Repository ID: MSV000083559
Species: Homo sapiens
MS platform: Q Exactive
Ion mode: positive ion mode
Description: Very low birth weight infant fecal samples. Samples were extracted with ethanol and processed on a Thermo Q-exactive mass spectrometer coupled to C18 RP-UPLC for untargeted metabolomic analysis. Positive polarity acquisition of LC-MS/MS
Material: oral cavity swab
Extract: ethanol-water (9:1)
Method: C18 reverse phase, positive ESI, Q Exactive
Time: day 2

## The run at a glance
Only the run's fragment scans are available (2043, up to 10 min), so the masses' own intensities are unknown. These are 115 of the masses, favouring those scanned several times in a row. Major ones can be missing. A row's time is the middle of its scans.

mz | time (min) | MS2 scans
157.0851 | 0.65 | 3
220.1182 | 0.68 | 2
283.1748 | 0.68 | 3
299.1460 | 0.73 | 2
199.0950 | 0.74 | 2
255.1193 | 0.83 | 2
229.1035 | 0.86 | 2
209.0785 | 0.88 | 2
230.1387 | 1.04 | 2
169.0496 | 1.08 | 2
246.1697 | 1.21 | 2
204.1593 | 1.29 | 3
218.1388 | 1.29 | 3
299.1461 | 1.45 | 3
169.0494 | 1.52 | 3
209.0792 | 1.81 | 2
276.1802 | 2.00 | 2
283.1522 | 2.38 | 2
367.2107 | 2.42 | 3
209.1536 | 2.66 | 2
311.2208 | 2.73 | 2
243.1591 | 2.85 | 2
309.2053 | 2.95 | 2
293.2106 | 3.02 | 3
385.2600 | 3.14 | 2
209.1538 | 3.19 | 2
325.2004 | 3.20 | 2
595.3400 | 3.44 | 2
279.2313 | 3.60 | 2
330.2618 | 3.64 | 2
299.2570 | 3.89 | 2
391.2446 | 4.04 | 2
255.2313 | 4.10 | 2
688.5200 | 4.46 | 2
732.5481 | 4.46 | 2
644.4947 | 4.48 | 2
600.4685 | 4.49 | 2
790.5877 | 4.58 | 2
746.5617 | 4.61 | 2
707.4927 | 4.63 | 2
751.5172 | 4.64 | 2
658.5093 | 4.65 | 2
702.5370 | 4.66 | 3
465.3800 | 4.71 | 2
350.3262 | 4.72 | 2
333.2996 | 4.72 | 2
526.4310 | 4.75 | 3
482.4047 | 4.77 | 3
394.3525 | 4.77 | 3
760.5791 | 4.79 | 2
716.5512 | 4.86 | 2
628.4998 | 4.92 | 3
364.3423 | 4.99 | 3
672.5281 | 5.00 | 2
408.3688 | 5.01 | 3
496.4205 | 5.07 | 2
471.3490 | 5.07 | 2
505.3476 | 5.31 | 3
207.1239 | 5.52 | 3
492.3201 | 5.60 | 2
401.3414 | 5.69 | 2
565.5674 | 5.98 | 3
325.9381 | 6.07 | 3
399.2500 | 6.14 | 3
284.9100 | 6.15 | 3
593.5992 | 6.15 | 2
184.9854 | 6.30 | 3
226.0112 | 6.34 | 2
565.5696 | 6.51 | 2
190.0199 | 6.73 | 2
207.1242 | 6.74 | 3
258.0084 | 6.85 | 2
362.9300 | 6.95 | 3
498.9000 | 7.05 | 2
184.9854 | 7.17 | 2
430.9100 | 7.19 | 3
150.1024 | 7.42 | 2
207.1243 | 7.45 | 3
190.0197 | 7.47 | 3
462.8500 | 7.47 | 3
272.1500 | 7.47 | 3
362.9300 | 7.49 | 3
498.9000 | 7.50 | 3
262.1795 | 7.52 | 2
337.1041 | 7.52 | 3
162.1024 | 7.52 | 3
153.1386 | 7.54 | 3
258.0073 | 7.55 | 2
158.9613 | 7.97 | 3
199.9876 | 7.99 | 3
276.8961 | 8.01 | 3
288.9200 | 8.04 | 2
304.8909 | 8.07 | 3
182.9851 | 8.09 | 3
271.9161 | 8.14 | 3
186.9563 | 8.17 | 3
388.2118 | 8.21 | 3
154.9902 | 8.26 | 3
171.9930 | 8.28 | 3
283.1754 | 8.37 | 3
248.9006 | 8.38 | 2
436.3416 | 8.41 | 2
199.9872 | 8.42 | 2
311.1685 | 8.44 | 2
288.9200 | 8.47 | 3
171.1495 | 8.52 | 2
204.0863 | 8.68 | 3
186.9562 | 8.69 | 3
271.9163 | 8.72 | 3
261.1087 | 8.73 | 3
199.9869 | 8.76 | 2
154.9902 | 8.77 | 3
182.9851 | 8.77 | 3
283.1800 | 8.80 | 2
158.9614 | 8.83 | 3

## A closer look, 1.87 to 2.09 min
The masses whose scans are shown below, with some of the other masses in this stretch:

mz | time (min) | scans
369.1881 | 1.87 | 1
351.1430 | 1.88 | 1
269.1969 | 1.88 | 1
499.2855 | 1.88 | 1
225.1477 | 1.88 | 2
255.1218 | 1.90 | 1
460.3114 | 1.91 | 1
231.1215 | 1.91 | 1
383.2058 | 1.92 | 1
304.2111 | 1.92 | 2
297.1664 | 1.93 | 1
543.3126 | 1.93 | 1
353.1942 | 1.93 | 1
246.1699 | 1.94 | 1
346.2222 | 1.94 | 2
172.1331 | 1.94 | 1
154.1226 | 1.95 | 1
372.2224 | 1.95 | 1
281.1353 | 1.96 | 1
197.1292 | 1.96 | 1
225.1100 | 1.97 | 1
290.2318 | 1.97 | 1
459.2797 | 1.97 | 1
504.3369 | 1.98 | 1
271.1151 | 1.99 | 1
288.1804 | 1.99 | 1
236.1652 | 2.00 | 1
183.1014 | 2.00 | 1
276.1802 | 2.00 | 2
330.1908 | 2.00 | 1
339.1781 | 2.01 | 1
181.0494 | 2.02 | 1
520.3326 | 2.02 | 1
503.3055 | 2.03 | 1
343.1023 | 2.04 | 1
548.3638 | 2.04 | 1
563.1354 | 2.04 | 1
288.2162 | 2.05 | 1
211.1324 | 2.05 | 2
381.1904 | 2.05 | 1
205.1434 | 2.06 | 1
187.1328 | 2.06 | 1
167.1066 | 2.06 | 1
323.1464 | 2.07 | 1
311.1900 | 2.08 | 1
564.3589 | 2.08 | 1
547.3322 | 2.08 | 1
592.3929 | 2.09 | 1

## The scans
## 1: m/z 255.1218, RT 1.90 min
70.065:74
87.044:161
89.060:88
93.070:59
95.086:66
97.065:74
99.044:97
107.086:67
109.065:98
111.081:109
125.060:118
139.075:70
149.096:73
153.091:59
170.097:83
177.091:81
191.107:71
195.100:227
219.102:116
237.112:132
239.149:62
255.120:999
Neutral losses: H2O to 237.112, 2 H2O to 219.102, C2H4O2 to 195.100, C6H10O4 to 109.065. Fragments with one fitting formula: 107.086 C8H11+, 95.086 C7H11+, 93.070 C7H9+, 89.060 C4H9O2+, 87.044 C4H7O2+, 70.065 C4H8N+. Often a marker: 89.060 (polyethylene glycol unit), 70.065 (proline immonium); isomers are possible. Formula: undetermined. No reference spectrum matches.

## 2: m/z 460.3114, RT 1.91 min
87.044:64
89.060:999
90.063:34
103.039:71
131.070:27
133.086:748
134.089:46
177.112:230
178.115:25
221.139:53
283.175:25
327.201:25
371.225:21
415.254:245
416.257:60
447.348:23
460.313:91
Tentatively PEG-10EO, CCOCCOCCOCCOCCOCCOCCOCCOCCOCCO (C20H42O10, [M+NH4]+). Confidence 0.55.
Candidates for C20H42O10 [M+NH4]+, with the chance of each: PEG-10EO, CCOCCOCCOCCOCCOCCOCCOCCOCCOCCO, p=0.55 | something else, p=0.45
Peak assignments: 87.044 C4H7O2+ | 89.060 C4H9O2+ | 103.039 C4H7O3+ | 133.086 C6H13O3+ | 177.112 C8H17O4+ | 221.139 C10H21O5+ | 415.254 C18H39O10+ (loss of C2H7N) | 460.313 C20H46NO10+ (precursor)

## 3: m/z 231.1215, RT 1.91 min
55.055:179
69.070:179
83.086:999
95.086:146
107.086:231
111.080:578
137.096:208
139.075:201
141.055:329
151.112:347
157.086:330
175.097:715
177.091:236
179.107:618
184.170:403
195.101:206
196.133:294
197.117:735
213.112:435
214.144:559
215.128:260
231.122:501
Likely formula C11H18O5 ([M+H]+, ion C11H19O5+). Confidence 0.82.
Candidates for C11H18O5 [M+H]+, with the chance of each: 8-(oxiran-2-ylmethoxy)-8-oxooctanoic acid, O=C(O)CCCCCCC(=O)OCC1CO1, p=0.28 | something else, p=0.72
Peak assignments: 55.055 C4H7+ | 69.070 C5H9+ | 83.086 C6H11+ | 95.086 C7H11+ | 107.086 C8H11+ | 111.080 C7H11O+ | 137.096 C9H13O+ (loss of C2H6O4) | 139.075 C8H11O2+ (loss of C3H8O3) | 141.055 C7H9O3+ (loss of C4H10O2) | 151.112 C10H15O+ (loss of CH4O4) | 157.086 C8H13O3+ (loss of C3H6O2) | 175.097 C8H15O4+ (loss of C3H4O) | 177.091 C11H13O2+ (loss of 3 H2O) | 195.101 C11H15O3+ (loss of 2 H2O) | 213.112 C11H17O4+ (loss of H2O) | 231.122 C11H19O5+ (precursor)

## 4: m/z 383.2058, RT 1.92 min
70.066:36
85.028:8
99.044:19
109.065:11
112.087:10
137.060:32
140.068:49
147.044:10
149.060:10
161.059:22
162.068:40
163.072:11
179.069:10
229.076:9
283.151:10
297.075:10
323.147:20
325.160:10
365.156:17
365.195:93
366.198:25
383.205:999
Neutral losses: H2O to 365.195. Fragments with one fitting formula: 85.028 C4H5O2+, 70.066 C4H8N+. Often a marker: 70.066 (proline immonium); isomers are possible. Formula: undetermined. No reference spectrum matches.

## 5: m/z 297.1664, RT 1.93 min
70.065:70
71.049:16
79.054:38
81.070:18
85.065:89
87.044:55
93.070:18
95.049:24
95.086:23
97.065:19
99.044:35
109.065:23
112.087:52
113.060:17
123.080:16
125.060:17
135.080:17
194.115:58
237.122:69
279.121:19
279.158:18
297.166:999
Fragments with one fitting formula: 95.086 C7H11+, 93.070 C7H9+, 87.044 C4H7O2+, 81.070 C6H9+, 79.054 C6H7+, 70.065 C4H8N+. Often a marker: 70.065 (proline immonium); isomers are possible. Formula: undetermined. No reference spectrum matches.

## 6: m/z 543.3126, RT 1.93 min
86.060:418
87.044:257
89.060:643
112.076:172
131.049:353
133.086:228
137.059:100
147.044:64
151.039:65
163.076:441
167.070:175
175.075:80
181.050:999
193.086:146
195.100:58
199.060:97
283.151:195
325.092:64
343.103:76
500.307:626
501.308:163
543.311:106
Neutral losses: HNCO to 500.307. Fragments with one fitting formula: 89.060 C4H9O2+, 87.044 C4H7O2+, 86.060 C4H8NO+. Often a marker: 89.060 (polyethylene glycol unit); isomers are possible. Formula: undetermined. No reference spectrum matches.

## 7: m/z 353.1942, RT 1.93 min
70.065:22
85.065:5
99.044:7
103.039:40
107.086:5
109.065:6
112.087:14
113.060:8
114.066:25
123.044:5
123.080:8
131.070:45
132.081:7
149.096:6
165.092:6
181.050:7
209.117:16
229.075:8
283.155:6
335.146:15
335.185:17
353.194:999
Neutral losses: H2O to 335.185. Fragments with one fitting formula: 132.081 C9H10N+, 123.044 C7H7O2+, 107.086 C8H11+, 103.039 C4H7O3+, 70.065 C4H8N+. Often a marker: 70.065 (proline immonium); isomers are possible. Formula: undetermined. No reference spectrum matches.

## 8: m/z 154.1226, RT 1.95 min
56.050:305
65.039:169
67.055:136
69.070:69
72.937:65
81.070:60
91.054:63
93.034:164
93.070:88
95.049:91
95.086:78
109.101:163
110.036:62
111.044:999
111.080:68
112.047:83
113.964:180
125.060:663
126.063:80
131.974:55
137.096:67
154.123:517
Composition C9H16NO+; not identified further. Much of the strong signal is not assigned to this ion.

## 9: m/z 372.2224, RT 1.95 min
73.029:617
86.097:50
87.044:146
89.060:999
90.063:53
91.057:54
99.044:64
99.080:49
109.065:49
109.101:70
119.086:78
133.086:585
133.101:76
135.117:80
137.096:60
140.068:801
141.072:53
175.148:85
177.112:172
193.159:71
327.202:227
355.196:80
Likely formula C15H30O9 ([M+NH4]+, ion C15H34NO9+). Confidence 0.77.
Candidates for C15H30O9 [M+NH4]+, with the chance of each: O=C(O)CCOCCOCCOCCOCCOCCOCCO, p=0.13 | O=COCCOCCOCCOCCOCCOCCOCCO (in silico), p=0.05 | something else, p=0.82
Peak assignments: 73.029 C3H5O2+ | 87.044 C4H7O2+ | 89.060 C4H9O2+ | 99.044 C5H7O2+ | 99.080 C6H11O+ | 109.065 C7H9O+ | 109.101 C8H13+ | 119.086 C9H11+ | 133.086 C6H13O3+ | 133.101 C10H13+ | 135.117 C10H15+ | 137.096 C9H13O+ | 175.148 C13H19+ | 177.112 C8H17O4+ | 193.159 C13H21O+ | 327.202 C14H31O8+ (loss of CH3NO) | 355.196 C15H31O9+ (loss of NH3)

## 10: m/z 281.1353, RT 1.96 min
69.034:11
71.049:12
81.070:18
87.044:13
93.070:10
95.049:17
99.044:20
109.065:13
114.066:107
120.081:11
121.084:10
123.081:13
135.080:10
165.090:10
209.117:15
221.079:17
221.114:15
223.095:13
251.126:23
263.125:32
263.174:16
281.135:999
Likely formula C13H22O5 ([M+Na]+, ion C13H22NaO5+). A better scan would help confirm this. Confidence 0.75.
Peak assignments: 69.034 C4H5O+ | 71.049 C4H7O+ | 81.070 C6H9+ | 87.044 C4H7O2+ | 93.070 C7H9+ | 95.049 C6H7O+ | 99.044 C5H7O2+ | 109.065 C7H9O+ | 123.081 C8H11O+ | 135.080 C9H11O+ | 165.090 C10H13O2+ | 209.117 C12H17O3+ | 221.079 C10H14NaO4+ (loss of C3H8O) | 221.114 C11H18NaO3+ (loss of C2H4O2) | 223.095 C10H16NaO4+ (loss of C3H6O) | 251.126 C12H20NaO4+ (loss of CH2O) | 263.125 C13H20NaO4+ (loss of H2O) | 281.135 C13H22NaO5+ (precursor)

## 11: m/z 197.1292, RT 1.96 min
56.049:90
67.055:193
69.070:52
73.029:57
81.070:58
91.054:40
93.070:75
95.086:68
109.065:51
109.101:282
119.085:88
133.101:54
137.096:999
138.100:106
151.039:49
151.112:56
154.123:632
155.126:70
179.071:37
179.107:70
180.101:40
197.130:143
Likely formula C10H16N2O2 ([M+H]+, ion C10H17N2O2+). A better scan would help confirm this. Confidence 0.75.
Peak assignments: 56.049 C3H6N+ | 67.055 C5H7+ | 69.070 C5H9+ | 73.029 C3H5O2+ | 81.070 C6H9+ | 93.070 C7H9+ | 95.086 C7H11+ | 109.065 C7H9O+ (loss of C3H8N2O) | 109.101 C8H13+ (loss of C2H4N2O2) | 119.085 C9H11+ (loss of CH6N2O2) | 137.096 C9H13O+ (loss of CH4N2O) | 154.123 C9H16NO+ (loss of HNCO) | 180.101 C10H14NO2+ (loss of NH3) | 197.130 C10H17N2O2+ (precursor)

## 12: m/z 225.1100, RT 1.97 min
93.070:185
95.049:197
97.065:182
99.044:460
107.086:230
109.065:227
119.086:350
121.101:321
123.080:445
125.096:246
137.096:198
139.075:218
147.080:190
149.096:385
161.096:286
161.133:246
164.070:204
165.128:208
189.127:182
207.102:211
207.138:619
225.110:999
Best ion formula, uncertain: C10H18NaO4+. This spectrum alone may not be enough to confirm it. Confidence 0.65.
Peak assignments: 93.070 C7H9+ | 95.049 C6H7O+ | 97.065 C6H9O+ | 99.044 C5H7O2+ | 107.086 C8H11+ | 109.065 C7H9O+ | 119.086 C9H11+ | 121.101 C9H13+ | 123.080 C8H11O+ | 125.096 C8H13O+ | 137.096 C9H13O+ | 139.075 C8H11O2+ | 147.080 C10H11O+ | 149.096 C10H13O+ | 225.110 C10H18NaO4+ (precursor)

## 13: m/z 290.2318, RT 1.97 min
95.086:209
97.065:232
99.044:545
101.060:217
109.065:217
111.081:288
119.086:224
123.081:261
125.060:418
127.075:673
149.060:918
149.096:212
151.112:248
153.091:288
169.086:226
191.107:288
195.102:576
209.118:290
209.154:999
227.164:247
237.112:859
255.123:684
Best ion formula, uncertain: C15H32NO4+. Confidence 0.74.
Peak assignments: 95.086 C7H11+ | 97.065 C6H9O+ | 99.044 C5H7O2+ | 101.060 C5H9O2+ | 109.065 C7H9O+ | 111.081 C7H11O+ | 119.086 C9H11+ | 123.081 C8H11O+ | 125.060 C7H9O2+ | 127.075 C7H11O2+ | 149.096 C10H13O+ | 151.112 C10H15O+ | 153.091 C9H13O2+ | 209.154 C13H21O2+ | 227.164 C13H23O3+

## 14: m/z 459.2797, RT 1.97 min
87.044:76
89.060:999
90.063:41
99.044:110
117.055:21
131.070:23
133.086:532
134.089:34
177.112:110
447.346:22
Likely decaethylene glycol, OCCOCCOCCOCCOCCOCCOCCOCCOCCOCCO (C20H42O11, [M+H]+). Confidence 0.77.
Candidates for C20H42O11 [M+H]+, with the chance of each: decaethylene glycol, OCCOCCOCCOCCOCCOCCOCCOCCOCCOCCO, p=0.77 | something else, p=0.23
Peak assignments: 87.044 C4H7O2+ | 89.060 C4H9O2+ | 99.044 C5H7O2+ | 133.086 C6H13O3+ | 177.112 C8H17O4+

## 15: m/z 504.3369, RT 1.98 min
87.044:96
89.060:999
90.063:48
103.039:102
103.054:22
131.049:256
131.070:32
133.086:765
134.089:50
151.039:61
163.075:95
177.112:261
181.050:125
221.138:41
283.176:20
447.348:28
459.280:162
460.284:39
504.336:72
Tentatively CCOCCOCCOCCOCCOCCOCCOCCOCCOCCOCCO (C22H46O11, [M+NH4]+). Confidence 0.62.
Candidates for C22H46O11 [M+NH4]+, with the chance of each: CCOCCOCCOCCOCCOCCOCCOCCOCCOCCOCCO, p=0.62 | OCCOCCOCCOCCOCCCCOCCOCCOCCOCCOCCO, p=0.03 | something else, p=0.35
Peak assignments: 87.044 C4H7O2+ | 89.060 C4H9O2+ | 103.039 C4H7O3+ | 131.049 C9H7O+ | 133.086 C6H13O3+ | 151.039 C8H7O3+ | 163.075 C10H11O2+ | 177.112 C8H17O4+ | 181.050 C9H9O4+ | 221.138 C10H21O5+ | 459.280 C20H43O11+ (loss of C2H7N) | 504.336 C22H50NO11+ (precursor)

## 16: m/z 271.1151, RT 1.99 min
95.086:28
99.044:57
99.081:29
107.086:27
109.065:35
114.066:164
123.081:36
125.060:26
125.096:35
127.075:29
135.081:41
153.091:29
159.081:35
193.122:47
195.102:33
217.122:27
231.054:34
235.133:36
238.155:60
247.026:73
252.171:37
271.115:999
Composition C11H20NaO6+; not identified further. Another ion of the same compound would help confirm this. Confidence 0.96.
Peak assignments: 95.086 C7H11+ | 99.044 C5H7O2+ | 99.081 C6H11O+ | 107.086 C8H11+ | 109.065 C7H9O+ | 123.081 C8H11O+ | 125.060 C7H9O2+ | 125.096 C8H13O+ | 127.075 C7H11O2+ | 135.081 C9H11O+ | 153.091 C9H13O2+ | 195.102 C11H15O3+ | 271.115 C11H20NaO6+ (precursor)

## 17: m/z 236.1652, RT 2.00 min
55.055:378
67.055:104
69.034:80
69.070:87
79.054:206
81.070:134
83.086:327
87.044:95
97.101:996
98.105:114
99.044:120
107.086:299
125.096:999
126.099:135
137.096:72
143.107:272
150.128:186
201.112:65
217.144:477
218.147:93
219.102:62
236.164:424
Composition C14H22NO2+; not identified further. A better scan would help confirm this. Confidence 0.95.
Peak assignments: 55.055 C4H7+ | 67.055 C5H7+ | 69.034 C4H5O+ | 69.070 C5H9+ | 79.054 C6H7+ | 81.070 C6H9+ | 83.086 C6H11+ | 87.044 C4H7O2+ | 97.101 C7H13+ | 99.044 C5H7O2+ | 107.086 C8H11+ | 125.096 C8H13O+ | 137.096 C9H13O+ (loss of C5H9NO) | 143.107 C8H15O2+ (loss of C6H7N) | 150.128 C10H16N+ (loss of C4H6O2) | 236.164 C14H22NO2+ (precursor)

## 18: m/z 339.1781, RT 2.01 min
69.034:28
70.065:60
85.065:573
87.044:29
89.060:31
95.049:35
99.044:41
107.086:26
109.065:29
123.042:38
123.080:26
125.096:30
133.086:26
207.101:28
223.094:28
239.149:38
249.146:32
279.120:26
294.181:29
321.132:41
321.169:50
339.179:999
Fragments with one fitting formula: 89.060 C4H9O2+, 87.044 C4H7O2+, 70.065 C4H8N+. Formula: undetermined. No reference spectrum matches.

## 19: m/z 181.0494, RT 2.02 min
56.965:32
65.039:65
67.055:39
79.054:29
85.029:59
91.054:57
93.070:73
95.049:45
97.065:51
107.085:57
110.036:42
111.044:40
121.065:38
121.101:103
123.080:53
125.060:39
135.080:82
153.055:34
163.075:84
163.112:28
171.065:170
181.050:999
Composition C9H9O4+; not identified further. Confidence 1.00.
Peak assignments: 65.039 C5H5+ | 67.055 C5H7+ | 79.054 C6H7+ | 85.029 C4H5O2+ (loss of C5H4O2) | 91.054 C7H7+ (loss of C2H2O4) | 93.070 C7H9+ (loss of C2O4) | 95.049 C6H7O+ (loss of C3H2O3) | 97.065 C6H9O+ (loss of C3O3) | 110.036 C6H6O2+• | 111.044 C6H7O2+ (loss of C3H2O2) | 125.060 C7H9O2+ (loss of C2O2) | 153.055 C8H9O3+ (loss of CO) | 181.050 C9H9O4+ (precursor)

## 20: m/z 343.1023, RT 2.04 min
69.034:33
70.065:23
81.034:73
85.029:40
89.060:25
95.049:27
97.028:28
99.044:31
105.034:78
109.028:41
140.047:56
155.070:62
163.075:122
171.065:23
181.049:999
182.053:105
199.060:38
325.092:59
[M+H-H2O]+ of C15H20O10; a weak lead is COc1cc(C(=O)OCC2OC(O)C(O)C(O)C2O)cc(OC)c1O or something close to it. Confidence 0.55.
Peak assignments: 81.034 C5H5O+ | 85.029 C4H5O2+ | 105.034 C7H5O+ | 109.028 C6H5O2+ | 155.070 C8H11O3+ | 163.075 C10H11O2+ | 181.049 C9H9O4+ | 325.092 C15H17O8+ (loss of H2O)

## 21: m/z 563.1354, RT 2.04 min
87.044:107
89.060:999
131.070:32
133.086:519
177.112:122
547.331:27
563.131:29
[M+Na]+ of C24H28O14; a weak lead is COc1cc(C(=O)OCC2OC(Oc3c(OC)cc(C(=O)O)cc3OC)C(O)C(O)C2O)cc(OC)c1O or something close to it. Confidence 0.52.
Candidates for C24H28O14 [M+Na]+, with the chance of each: COc1cc(C(=O)OCC2OC(Oc3c(OC)cc(C(=O)O)cc3OC)C(O)C(O)C2O)cc(OC)c1O, p=0.41 | COc1cc(C(=O)OCC2OC(OC(=O)c3cc(OC)c(O)c(OC)c3)C(O)C(O)C2O)cc(OC)c1O, p=0.12 | something else, p=0.47
Peak assignments: 87.044 C4H7O2+ | 89.060 C4H9O2+ | 133.086 C6H13O3+ | 177.112 C8H17O4+ | 563.131 C24H28NaO14+ (precursor)

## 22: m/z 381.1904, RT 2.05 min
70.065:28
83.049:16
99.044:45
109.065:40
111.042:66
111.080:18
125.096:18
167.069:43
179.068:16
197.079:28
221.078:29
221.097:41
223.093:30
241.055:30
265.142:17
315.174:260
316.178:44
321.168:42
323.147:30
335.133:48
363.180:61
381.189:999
Neutral losses: H2O to 363.180. Fragments with one fitting formula: 70.065 C4H8N+. Formula: undetermined. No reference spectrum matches.

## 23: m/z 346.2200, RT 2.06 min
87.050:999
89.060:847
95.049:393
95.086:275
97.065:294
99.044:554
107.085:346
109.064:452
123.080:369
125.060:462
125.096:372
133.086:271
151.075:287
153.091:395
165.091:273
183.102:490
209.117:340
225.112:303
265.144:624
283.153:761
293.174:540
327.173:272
Best ion formula, uncertain: C17H32NO6+. A better scan would help confirm this. Confidence 0.63.
Peak assignments: 89.060 C4H9O2+ | 95.049 C6H7O+ | 95.086 C7H11+ | 97.065 C6H9O+ | 99.044 C5H7O2+ | 107.085 C8H11+ | 109.064 C7H9O+ | 123.080 C8H11O+ | 125.060 C7H9O2+ | 125.096 C8H13O+ | 133.086 C6H13O3+ | 151.075 C9H11O2+ | 153.091 C9H13O2+ | 165.091 C10H13O2+ | 183.102 C10H15O3+ | 265.144 C15H21O4+ | 283.153 C15H23O5+ | 293.174 C17H25O4+ (loss of 2 H2O + NH3)

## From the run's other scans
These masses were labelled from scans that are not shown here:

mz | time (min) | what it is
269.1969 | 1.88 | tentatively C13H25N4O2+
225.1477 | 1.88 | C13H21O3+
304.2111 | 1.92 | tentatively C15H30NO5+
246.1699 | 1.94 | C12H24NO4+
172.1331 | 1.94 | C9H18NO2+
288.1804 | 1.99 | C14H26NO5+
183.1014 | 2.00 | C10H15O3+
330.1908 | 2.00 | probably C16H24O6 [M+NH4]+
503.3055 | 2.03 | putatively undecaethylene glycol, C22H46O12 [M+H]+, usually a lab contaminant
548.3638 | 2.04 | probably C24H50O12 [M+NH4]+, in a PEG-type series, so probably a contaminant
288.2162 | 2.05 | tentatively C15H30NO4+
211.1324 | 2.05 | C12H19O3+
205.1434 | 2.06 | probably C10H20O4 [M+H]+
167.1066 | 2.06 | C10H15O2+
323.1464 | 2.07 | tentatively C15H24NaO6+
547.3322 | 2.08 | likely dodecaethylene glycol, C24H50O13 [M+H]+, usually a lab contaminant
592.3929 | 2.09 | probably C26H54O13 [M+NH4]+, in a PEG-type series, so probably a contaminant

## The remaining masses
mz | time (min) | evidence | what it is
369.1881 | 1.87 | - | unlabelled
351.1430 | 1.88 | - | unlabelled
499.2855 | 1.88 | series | probably an ethoxylated polymer, one of a series with steps of C2H4O
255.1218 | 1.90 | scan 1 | unlabelled
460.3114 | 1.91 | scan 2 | tentatively PEG-10EO, C20H42O10 [M+NH4]+, usually a lab contaminant
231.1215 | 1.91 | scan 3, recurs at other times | probably C11H18O5 [M+H]+ (perhaps background, or a peak's tail)
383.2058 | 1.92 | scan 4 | unlabelled
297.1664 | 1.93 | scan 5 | unlabelled
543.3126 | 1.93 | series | probably an ethoxylated polymer, one of a series with steps of C2H4O
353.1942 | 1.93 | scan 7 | unlabelled
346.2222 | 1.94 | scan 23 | tentatively C17H32NO6+
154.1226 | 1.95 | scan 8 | probably C9H16NO+ (the spectrum may be mixed)
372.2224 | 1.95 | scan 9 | probably C15H30O9 [M+NH4]+
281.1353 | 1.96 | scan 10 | probably C13H22O5 [M+Na]+
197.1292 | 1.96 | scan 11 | probably C10H16N2O2 [M+H]+
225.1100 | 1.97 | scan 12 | tentatively C10H18NaO4+
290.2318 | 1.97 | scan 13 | tentatively C15H32NO4+
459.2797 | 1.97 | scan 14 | likely decaethylene glycol, C20H42O11 [M+H]+, usually a lab contaminant
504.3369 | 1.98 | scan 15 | tentatively CCOCCOCCOCCOCCOCCOCCOCCOCCOCCOCCO, C22H46O11 [M+NH4]+, usually a lab contaminant
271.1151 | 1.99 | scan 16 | probably C11H20NaO6+
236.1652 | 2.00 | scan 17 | probably C14H22NO2+
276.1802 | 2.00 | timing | probably [M+NH4]+ of the molecule that gives 281.1353 (C13H22O5)
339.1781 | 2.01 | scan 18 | unlabelled
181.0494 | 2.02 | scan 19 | C9H9O4+
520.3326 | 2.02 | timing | probably [M+NH4]+ of the molecule that gives 503.3055 (putatively undecaethylene glycol), usually a lab contaminant
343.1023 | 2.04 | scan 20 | tentatively COc1cc(C(=O)OCC2OC(O)C(O)C(O)C2O)cc(OC)c1O or an isomer, C15H20O10 [M+H-H2O]+
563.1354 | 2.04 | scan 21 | tentatively COc1cc(C(=O)OCC2OC(Oc3c(OC)cc(C(=O)O)cc3OC)C(O)C(O)C2O)cc(OC)c1O or an isomer, C24H28O14 [M+Na]+
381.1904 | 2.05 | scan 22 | unlabelled
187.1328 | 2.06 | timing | probably [M+H-H2O]+ of the molecule that gives 205.1434 (C10H20O4)
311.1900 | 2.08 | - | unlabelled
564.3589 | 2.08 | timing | probably [M+NH4]+ of the molecule that gives 547.3322 (likely dodecaethylene glycol), usually a lab contaminant

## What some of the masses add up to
- At 1.96 min, 2 masses probably come from one molecule, C13H22O5: 281.1353 [M+Na]+ and 276.1802 [M+NH4]+.
- At 2.03 min, 2 masses probably come from one molecule, putatively undecaethylene glycol (C22H46O12), usually a lab contaminant: 503.3055 [M+H]+ and 520.3326 [M+NH4]+.
- At 2.06 min, 2 masses probably come from one molecule, C10H20O4: 205.1434 [M+H]+ and 187.1328 [M+H-H2O]+.
- At 2.08 min, 2 masses probably come from one molecule, likely dodecaethylene glycol (C24H50O13), usually a lab contaminant: 547.3322 [M+H]+ and 564.3589 [M+NH4]+.